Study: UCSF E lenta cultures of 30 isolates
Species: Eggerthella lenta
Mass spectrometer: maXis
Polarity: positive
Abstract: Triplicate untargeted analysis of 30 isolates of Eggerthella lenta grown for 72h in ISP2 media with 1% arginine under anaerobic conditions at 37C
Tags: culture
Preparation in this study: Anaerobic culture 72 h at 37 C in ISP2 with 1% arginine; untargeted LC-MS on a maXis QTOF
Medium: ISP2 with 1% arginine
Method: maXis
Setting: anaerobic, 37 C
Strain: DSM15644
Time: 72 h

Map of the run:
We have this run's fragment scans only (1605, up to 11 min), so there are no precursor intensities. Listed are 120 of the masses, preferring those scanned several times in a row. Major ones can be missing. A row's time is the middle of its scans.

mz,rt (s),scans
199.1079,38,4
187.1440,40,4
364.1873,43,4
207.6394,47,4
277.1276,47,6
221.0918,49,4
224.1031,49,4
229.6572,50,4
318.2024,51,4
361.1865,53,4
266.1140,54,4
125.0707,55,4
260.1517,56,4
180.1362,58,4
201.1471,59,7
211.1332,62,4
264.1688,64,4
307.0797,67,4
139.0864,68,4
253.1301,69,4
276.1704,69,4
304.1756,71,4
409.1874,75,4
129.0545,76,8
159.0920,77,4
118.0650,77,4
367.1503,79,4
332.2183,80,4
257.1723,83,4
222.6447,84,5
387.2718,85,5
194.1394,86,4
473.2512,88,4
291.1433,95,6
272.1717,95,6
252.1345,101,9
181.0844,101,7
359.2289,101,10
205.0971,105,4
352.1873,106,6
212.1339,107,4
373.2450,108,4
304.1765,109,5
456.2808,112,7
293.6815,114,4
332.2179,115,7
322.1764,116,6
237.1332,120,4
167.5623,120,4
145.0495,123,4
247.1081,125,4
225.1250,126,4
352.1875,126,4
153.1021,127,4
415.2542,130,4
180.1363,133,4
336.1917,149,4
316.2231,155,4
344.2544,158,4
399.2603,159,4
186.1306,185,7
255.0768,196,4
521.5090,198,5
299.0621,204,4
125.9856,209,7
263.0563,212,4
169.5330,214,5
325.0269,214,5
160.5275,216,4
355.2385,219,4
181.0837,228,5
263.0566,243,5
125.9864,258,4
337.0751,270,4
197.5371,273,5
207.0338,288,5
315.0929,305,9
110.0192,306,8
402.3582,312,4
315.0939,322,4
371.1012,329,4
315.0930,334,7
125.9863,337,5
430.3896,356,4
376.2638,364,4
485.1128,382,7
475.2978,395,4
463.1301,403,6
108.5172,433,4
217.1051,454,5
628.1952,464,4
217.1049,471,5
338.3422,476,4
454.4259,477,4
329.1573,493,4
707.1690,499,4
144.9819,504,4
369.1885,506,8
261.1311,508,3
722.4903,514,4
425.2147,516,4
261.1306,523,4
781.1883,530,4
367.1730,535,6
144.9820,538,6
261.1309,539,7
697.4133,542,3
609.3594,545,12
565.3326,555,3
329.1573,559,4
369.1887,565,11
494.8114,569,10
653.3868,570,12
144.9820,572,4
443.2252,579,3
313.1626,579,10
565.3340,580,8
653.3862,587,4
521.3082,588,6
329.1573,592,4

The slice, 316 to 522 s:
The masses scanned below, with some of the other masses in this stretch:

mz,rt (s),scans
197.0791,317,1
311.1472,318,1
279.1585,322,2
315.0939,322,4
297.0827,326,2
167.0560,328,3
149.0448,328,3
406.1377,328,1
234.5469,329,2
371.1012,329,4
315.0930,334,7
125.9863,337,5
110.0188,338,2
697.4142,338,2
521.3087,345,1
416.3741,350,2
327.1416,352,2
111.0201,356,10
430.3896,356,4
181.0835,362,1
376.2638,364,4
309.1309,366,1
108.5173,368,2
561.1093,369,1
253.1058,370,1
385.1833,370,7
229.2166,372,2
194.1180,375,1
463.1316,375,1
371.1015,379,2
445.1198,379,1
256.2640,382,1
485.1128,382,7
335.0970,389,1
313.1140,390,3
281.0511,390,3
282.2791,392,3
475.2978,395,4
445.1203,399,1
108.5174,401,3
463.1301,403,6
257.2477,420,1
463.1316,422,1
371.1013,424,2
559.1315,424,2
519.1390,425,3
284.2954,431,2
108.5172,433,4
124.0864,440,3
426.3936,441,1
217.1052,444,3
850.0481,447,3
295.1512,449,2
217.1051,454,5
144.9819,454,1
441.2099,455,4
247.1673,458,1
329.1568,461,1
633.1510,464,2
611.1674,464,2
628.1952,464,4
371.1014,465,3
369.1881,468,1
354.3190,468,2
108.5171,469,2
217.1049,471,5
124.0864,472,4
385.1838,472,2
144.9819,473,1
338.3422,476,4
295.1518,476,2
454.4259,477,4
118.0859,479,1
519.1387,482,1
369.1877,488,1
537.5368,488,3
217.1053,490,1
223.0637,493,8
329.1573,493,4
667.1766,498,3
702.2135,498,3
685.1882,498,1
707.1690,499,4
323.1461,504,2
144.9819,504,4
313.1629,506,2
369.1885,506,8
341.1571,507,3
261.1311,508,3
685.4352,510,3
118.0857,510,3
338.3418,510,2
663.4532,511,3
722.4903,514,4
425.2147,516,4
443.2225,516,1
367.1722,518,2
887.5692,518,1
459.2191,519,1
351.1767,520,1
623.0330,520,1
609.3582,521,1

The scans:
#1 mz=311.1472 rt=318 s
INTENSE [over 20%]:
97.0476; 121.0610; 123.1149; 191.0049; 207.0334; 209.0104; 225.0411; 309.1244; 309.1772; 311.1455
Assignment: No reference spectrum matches. No formula scored well.

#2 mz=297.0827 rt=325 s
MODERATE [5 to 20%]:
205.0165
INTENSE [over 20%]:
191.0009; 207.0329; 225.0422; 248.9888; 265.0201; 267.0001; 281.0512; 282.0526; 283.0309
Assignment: Reads as siloxane background ion. A better scan would help confirm this. Estimated probability 0.93.

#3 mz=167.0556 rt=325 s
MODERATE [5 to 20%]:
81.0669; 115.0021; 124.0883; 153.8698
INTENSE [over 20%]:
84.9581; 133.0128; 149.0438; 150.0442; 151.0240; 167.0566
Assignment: Composition C5H11O6+; not identified further. Another ion of the same compound would help confirm this. Estimated probability 0.90.
Peak assignments: 115.0021 C4H3O4+; 133.0128 C4H5O5+; 149.0438 C5H9O5+ (loss of H2O); 151.0240 C4H7O6+ (loss of CH4); 167.0566 C5H11O6+ (precursor)

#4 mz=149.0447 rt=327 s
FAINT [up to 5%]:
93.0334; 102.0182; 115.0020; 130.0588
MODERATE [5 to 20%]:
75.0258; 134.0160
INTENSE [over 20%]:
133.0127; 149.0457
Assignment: Composition C5H9O5+; not identified further. A better scan would help confirm this. Estimated probability 0.93.
Peak assignments: 133.0127 C4H5O5+ (loss of CH4); 149.0457 C5H9O5+ (precursor)

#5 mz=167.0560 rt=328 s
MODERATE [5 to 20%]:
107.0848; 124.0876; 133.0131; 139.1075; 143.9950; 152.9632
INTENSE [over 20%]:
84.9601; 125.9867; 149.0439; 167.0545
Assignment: Reads as siloxane background ion. A better scan would help confirm this. Estimated probability 0.93.

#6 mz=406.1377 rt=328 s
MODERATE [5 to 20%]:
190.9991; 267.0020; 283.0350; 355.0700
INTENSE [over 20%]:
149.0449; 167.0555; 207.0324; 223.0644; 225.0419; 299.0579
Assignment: Reads as siloxane background ion. Estimated probability 0.95.

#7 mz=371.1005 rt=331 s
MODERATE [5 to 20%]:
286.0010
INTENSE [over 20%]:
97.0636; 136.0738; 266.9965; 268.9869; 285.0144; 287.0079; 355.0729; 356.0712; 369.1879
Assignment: Reads as siloxane background ion. Estimated probability 0.69.

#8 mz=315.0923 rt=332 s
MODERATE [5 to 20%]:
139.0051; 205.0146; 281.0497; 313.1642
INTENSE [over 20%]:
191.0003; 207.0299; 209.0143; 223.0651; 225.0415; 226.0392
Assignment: Reads as siloxane background ion. Estimated probability 0.95.

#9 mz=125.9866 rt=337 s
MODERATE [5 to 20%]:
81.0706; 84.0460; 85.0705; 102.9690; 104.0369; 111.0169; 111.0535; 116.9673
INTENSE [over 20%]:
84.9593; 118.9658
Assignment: Reads as inorganic or metal-containing ion. A better scan would help confirm this. Estimated probability 0.70.

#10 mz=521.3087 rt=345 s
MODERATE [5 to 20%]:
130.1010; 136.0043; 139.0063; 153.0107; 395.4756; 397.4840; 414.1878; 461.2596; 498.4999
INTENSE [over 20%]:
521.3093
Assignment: Reads as siloxane background ion. A better scan would help confirm this. Estimated probability 0.93.

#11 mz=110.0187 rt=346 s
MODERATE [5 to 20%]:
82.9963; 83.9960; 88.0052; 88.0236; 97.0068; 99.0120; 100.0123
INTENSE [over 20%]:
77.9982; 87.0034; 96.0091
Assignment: Reads as inorganic or metal-containing ion. Estimated probability 0.81.

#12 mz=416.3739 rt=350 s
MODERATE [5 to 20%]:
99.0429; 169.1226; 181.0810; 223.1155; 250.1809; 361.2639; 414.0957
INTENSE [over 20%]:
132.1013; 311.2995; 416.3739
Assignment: Ion formula probably C24H50NO4+. A better scan would help confirm this.

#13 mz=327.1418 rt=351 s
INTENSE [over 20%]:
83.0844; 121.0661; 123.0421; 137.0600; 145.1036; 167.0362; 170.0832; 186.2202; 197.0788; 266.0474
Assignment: Ion formula probably C14H24NaO7+. This spectrum alone may not be enough to confirm it.

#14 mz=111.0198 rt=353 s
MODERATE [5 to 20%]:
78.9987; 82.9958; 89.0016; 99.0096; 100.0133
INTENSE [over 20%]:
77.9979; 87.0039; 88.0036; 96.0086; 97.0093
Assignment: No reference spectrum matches. No formula scored well. By mass alone: 96.0086 C4H2NO2+.

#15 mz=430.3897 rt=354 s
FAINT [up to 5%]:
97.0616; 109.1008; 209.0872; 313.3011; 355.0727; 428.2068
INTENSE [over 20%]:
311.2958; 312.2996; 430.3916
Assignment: Composition C25H52NO4+; not identified further. Estimated probability 0.98.
Peak assignments: 311.2958 C20H39O2+; 430.3916 C25H52NO4+ (precursor)

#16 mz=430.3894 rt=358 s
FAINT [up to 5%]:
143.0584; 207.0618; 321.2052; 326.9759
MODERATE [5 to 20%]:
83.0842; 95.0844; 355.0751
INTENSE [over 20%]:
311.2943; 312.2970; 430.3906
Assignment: Ion formula probably C25H52NO4+. Estimated probability 0.77.
Peak assignments: 311.2943 C20H39O2+; 430.3906 C25H52NO4+ (precursor)

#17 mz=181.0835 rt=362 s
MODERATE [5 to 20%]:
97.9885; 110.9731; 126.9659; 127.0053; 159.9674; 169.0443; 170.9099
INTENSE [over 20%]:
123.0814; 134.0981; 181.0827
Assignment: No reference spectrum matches. No formula scored well.

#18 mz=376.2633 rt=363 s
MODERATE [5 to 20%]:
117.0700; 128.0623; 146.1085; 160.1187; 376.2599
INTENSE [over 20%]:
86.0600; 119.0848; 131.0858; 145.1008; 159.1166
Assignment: C26H34NO+; most likely C26H33NO as [M+H]+. No structure assigned. Estimated probability 0.82.
Peak assignments: 86.0600 C4H8NO+; 117.0700 C9H9+; 119.0848 C9H11+; 128.0623 C10H8+•; 131.0858 C10H11+; 145.1008 C11H13+; 146.1085 C11H14+•; 159.1166 C12H15+; 376.2599 C26H34NO+ (precursor)

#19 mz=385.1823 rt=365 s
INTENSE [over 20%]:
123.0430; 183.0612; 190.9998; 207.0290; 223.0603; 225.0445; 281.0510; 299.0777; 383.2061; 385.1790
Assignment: Reads as siloxane background ion. A better scan would help confirm this. Estimated probability 0.93.

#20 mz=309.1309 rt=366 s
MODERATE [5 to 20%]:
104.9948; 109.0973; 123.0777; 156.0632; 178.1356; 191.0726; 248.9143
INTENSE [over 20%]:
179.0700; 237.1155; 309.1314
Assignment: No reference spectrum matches. No formula scored well.

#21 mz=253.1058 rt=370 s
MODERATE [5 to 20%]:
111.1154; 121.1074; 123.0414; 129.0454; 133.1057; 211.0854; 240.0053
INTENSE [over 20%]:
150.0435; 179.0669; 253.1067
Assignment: Ion formula probably C11H18NaO5+. This spectrum alone may not be enough to confirm it.

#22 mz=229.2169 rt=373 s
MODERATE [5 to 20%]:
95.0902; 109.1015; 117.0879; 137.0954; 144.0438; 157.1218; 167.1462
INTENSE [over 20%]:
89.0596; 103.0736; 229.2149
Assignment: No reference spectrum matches. No formula scored well. By mass alone: 89.0596 C4H9O2+.

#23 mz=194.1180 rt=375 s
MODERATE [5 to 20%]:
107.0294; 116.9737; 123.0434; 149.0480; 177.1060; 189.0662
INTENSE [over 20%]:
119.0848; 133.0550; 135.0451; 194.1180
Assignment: Ion formula probably C11H16NO2+.

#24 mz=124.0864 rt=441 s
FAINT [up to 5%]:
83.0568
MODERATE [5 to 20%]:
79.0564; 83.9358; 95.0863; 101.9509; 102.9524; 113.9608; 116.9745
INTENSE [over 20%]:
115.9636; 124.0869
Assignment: Ion formula probably C6H10N3+. A better scan would help confirm this.

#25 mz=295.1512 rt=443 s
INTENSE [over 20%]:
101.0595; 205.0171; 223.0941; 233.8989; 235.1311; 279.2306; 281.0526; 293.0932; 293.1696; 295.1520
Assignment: Ion formula probably C14H24NaO5+. This spectrum alone may not be enough to confirm it.

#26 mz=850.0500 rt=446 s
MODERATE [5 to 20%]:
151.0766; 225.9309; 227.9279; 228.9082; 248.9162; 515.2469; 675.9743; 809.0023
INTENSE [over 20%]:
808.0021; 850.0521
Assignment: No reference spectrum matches. No formula scored well. Losses from the precursor: C3H6 to 808.0021. By mass alone: 151.0766 C9H11O2+.

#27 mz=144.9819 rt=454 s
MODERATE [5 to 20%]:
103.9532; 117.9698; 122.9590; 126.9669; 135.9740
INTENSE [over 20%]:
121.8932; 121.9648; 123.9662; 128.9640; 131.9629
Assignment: Reads as inorganic or metal-containing ion. Estimated probability 0.65.

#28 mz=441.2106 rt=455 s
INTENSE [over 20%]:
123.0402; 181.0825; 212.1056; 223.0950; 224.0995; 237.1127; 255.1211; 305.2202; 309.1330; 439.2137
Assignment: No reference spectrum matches. No formula scored well.

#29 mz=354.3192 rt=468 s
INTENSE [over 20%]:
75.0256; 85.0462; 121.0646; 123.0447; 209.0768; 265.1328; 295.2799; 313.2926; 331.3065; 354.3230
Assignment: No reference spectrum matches. No formula scored well. By mass alone: 123.0447 C7H7O2+.

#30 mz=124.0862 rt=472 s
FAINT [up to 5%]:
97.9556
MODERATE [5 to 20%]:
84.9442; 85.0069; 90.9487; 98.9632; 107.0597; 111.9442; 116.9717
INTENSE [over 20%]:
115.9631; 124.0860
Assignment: Reads as inorganic or metal-containing ion. Estimated probability 0.80.

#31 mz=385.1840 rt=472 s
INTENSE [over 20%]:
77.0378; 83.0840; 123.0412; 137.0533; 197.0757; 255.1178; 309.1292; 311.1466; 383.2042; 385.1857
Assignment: Reads as siloxane background ion. A better scan would help confirm this. Estimated probability 0.93.

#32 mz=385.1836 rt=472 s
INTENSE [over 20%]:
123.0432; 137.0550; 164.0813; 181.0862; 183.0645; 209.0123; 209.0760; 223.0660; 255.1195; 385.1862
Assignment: Reads as siloxane background ion. A better scan would help confirm this. Estimated probability 0.93.

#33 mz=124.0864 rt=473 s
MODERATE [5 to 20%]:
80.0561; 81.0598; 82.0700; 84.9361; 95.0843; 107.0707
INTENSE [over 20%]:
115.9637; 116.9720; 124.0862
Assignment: Ion formula probably C6H10N3+. A better scan would help confirm this.

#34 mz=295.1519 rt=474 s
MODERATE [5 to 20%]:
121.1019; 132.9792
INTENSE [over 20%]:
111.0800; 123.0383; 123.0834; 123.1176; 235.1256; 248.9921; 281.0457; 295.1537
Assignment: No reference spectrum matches. No formula scored well. By mass alone: 123.1176 C9H15+, 121.1019 C9H13+.

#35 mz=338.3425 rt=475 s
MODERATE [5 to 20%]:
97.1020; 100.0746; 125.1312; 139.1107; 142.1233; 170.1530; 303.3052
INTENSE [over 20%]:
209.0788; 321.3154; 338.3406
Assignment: Probably FA 22:1 amide, C22H43NO, as [M+H]+.

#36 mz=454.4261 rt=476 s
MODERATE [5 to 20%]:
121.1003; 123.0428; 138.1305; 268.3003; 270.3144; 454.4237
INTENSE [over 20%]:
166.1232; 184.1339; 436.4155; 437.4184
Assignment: [M+H]+ of C28H55NO3; a weak lead is 10-(octadecylamino)-10-oxodecanoic acid, CCCCCCCCCCCCCCCCCCNC(=O)CCCCCCCCC(=O)O or something close to it. Estimated probability 0.64. Class: Fatty Acyls.
Peak assignments: 166.1232 C10H16NO+; 184.1339 C10H18NO2+; 268.3003 C18H38N+; 270.3144 C18H40N+; 436.4155 C28H54NO2+ (loss of H2O); 454.4237 C28H56NO3+ (precursor)

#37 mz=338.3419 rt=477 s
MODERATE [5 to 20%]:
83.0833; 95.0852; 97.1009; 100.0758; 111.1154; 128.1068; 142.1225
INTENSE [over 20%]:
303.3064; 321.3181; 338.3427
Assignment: Composition C22H44NO+; not identified further. Estimated probability 1.00. Class: Fatty Acyls.
Peak assignments: 95.0852 C7H11+; 97.1009 C7H13+; 100.0758 C5H10NO+; 128.1068 C7H14NO+; 142.1225 C8H16NO+; 303.3064 C22H39+ (loss of H2O + NH3); 338.3427 C22H44NO+ (precursor)

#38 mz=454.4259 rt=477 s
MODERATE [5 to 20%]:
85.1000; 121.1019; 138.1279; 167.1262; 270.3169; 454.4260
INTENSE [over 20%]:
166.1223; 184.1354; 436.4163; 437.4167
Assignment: Composition C28H56NO3+; not identified further. A better scan would help confirm this. Estimated probability 0.92.
Peak assignments: 121.1019 C9H13+; 138.1279 C9H16N+; 166.1223 C10H16NO+; 270.3169 C18H40N+; 436.4163 C28H54NO2+ (loss of H2O); 454.4260 C28H56NO3+ (precursor)

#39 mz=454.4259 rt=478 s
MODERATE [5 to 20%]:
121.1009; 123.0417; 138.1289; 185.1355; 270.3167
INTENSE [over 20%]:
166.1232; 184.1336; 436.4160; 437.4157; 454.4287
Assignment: [M+H]+ of C28H55NO3; a weak lead is 10-(octadecylamino)-10-oxodecanoic acid, CCCCCCCCCCCCCCCCCCNC(=O)CCCCCCCCC(=O)O or something close to it. Estimated probability 0.64. Class: Fatty Acyls.
Peak assignments: 121.1009 C9H13+; 138.1289 C9H16N+; 166.1232 C10H16NO+; 184.1336 C10H18NO2+; 270.3167 C18H40N+; 436.4160 C28H54NO2+ (loss of H2O); 454.4287 C28H56NO3+ (precursor)

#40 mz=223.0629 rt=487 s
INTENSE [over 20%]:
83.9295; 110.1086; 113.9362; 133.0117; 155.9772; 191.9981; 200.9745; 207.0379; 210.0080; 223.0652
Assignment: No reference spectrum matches. No formula scored well.

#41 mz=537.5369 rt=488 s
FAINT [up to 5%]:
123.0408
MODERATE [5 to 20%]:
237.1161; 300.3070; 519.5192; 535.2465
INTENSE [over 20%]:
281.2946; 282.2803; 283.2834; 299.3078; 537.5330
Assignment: C34H69N2O2+; most likely C34H68N2O2 as [M+H]+. No structure assigned. A better scan would help confirm this. Estimated probability 0.83.
Peak assignments: 281.2946 C18H37N2+; 282.2803 C18H36NO+; 299.3078 C18H39N2O+; 537.5330 C34H69N2O2+ (precursor)
Chance of each structure for C34H68N2O2 [M+H]+: N-[2-(hexadecanoylamino)ethyl]hexadecanamide, CCCCCCCCCCCCCCCC(=O)NCCNC(=O)CCCCCCCCCCCCCCC: 16%; 2-hexyl-N-[2-(2-hexyldecanoylamino)ethyl]decanamide, CCCCCCCCC(CCCCCC)C(=O)NCCNC(=O)C(CCCCCC)CCCCCCCC: 5%; something else: 79%

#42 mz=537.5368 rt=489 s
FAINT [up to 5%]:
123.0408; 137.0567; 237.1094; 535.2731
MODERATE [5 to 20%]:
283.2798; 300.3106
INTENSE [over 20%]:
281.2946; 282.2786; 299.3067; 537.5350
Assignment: C34H69N2O2+; most likely C34H68N2O2 as [M+H]+. No structure assigned. A better scan would help confirm this. Estimated probability 0.83.
Peak assignments: 281.2946 C18H37N2+; 282.2786 C18H36NO+; 299.3067 C18H39N2O+; 537.5350 C34H69N2O2+ (precursor)
Chance of each structure for C34H68N2O2 [M+H]+: N-[2-(hexadecanoylamino)ethyl]hexadecanamide, CCCCCCCCCCCCCCCC(=O)NCCNC(=O)CCCCCCCCCCCCCCC: 16%; 2-hexyl-N-[2-(2-hexyldecanoylamino)ethyl]decanamide, CCCCCCCCC(CCCCCC)C(=O)NCCNC(=O)C(CCCCCC)CCCCCCCC: 5%; something else: 79%

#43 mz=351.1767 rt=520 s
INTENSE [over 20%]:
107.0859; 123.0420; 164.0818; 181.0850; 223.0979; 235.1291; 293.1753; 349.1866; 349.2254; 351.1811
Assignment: Ion formula probably C17H28NaO6+. This spectrum alone may not be enough to confirm it.

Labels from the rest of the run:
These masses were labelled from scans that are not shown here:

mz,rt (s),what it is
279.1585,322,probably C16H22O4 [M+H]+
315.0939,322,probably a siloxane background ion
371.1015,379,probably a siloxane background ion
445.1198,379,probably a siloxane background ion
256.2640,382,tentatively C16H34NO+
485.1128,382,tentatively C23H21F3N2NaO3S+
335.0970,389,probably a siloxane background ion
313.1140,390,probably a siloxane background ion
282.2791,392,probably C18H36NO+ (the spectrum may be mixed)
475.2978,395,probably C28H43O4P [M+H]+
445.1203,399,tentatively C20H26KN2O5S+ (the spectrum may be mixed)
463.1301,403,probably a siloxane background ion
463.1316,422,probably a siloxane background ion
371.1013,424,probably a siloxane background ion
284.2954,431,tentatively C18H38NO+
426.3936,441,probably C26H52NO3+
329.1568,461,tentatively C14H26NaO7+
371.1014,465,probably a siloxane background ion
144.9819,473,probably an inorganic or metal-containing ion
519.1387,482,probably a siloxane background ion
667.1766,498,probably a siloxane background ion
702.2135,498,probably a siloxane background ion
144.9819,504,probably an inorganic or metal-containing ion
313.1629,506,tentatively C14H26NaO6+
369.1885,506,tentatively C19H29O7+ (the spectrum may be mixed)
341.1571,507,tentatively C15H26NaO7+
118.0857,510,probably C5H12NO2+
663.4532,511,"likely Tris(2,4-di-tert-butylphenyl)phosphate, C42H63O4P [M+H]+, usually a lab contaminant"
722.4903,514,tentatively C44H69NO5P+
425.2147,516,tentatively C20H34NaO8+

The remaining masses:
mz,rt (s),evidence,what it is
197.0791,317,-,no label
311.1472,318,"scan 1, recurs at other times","no label (perhaps background, or a peak's tail)"
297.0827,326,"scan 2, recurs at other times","probably a siloxane background ion (perhaps background, or a peak's tail)"
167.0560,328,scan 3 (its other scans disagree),probably C5H11O6+
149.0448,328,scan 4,probably C5H9O5+
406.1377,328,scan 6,probably a siloxane background ion
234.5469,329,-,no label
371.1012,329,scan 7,probably a siloxane background ion
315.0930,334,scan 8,probably a siloxane background ion
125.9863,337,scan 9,probably an inorganic or metal-containing ion
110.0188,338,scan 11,probably an inorganic or metal-containing ion
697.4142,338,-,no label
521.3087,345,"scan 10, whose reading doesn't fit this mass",no label
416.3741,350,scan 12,tentatively C24H50NO4+
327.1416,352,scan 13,tentatively C14H24NaO7+
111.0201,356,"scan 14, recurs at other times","no label (perhaps background, or a peak's tail)"
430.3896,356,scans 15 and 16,C25H52NO4+
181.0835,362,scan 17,no label
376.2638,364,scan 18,probably C26H33NO [M+H]+
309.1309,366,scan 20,no label
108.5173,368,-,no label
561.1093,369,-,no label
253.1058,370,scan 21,tentatively C11H18NaO5+
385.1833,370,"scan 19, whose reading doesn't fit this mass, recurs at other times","no label (perhaps background, or a peak's tail)"
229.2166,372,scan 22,no label
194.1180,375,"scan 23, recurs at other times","tentatively C11H16NO2+ (perhaps background, or a peak's tail)"
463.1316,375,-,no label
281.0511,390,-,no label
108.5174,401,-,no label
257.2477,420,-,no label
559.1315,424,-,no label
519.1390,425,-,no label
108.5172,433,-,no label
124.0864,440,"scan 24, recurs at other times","tentatively C6H10N3+ (perhaps background, or a peak's tail)"
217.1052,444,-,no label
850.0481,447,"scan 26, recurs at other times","no label (perhaps background, or a peak's tail)"
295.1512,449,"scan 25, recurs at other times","tentatively C14H24NaO5+ (perhaps background, or a peak's tail)"
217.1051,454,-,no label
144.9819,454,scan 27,probably an inorganic or metal-containing ion
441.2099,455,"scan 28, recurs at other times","no label (perhaps background, or a peak's tail)"
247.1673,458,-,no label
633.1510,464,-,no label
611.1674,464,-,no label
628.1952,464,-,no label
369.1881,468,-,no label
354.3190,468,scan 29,no label
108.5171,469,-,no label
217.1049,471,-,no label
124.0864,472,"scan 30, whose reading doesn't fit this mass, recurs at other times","no label (perhaps background, or a peak's tail)"
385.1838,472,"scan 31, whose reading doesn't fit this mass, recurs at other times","no label (perhaps background, or a peak's tail)"
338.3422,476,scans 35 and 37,"likely FA 22:1 amide, C22H43NO [M+H]+, usually a lab contaminant"
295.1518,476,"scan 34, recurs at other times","no label (perhaps background, or a peak's tail)"
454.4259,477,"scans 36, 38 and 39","tentatively 10-(octadecylamino)-10-oxodecanoic acid or an isomer, C28H55NO3 [M+H]+, usually a lab contaminant"
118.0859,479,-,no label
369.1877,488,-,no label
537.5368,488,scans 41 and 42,probably C34H68N2O2 [M+H]+
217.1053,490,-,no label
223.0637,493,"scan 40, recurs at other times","no label (perhaps background, or a peak's tail)"
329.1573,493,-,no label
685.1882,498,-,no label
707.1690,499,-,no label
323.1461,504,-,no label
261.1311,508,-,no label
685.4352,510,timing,"probably [M+Na]+ of the molecule that gives 663.4532 (likely Tris(2,4-di-tert-butylphenyl)phosphate), usually a lab contaminant"
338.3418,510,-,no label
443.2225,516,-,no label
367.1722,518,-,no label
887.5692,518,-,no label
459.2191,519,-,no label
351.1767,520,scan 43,tentatively C17H28NaO6+
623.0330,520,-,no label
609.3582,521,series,"likely a PEG-type polymer or detergent, one of a series 44.026 Da apart in neutral mass"

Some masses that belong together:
- At 511 s, 2 masses probably come from one molecule, likely Tris(2,4-di-tert-butylphenyl)phosphate (C42H63O4P), usually a lab contaminant: 663.4532 [M+H]+ and 685.4352 [M+Na]+.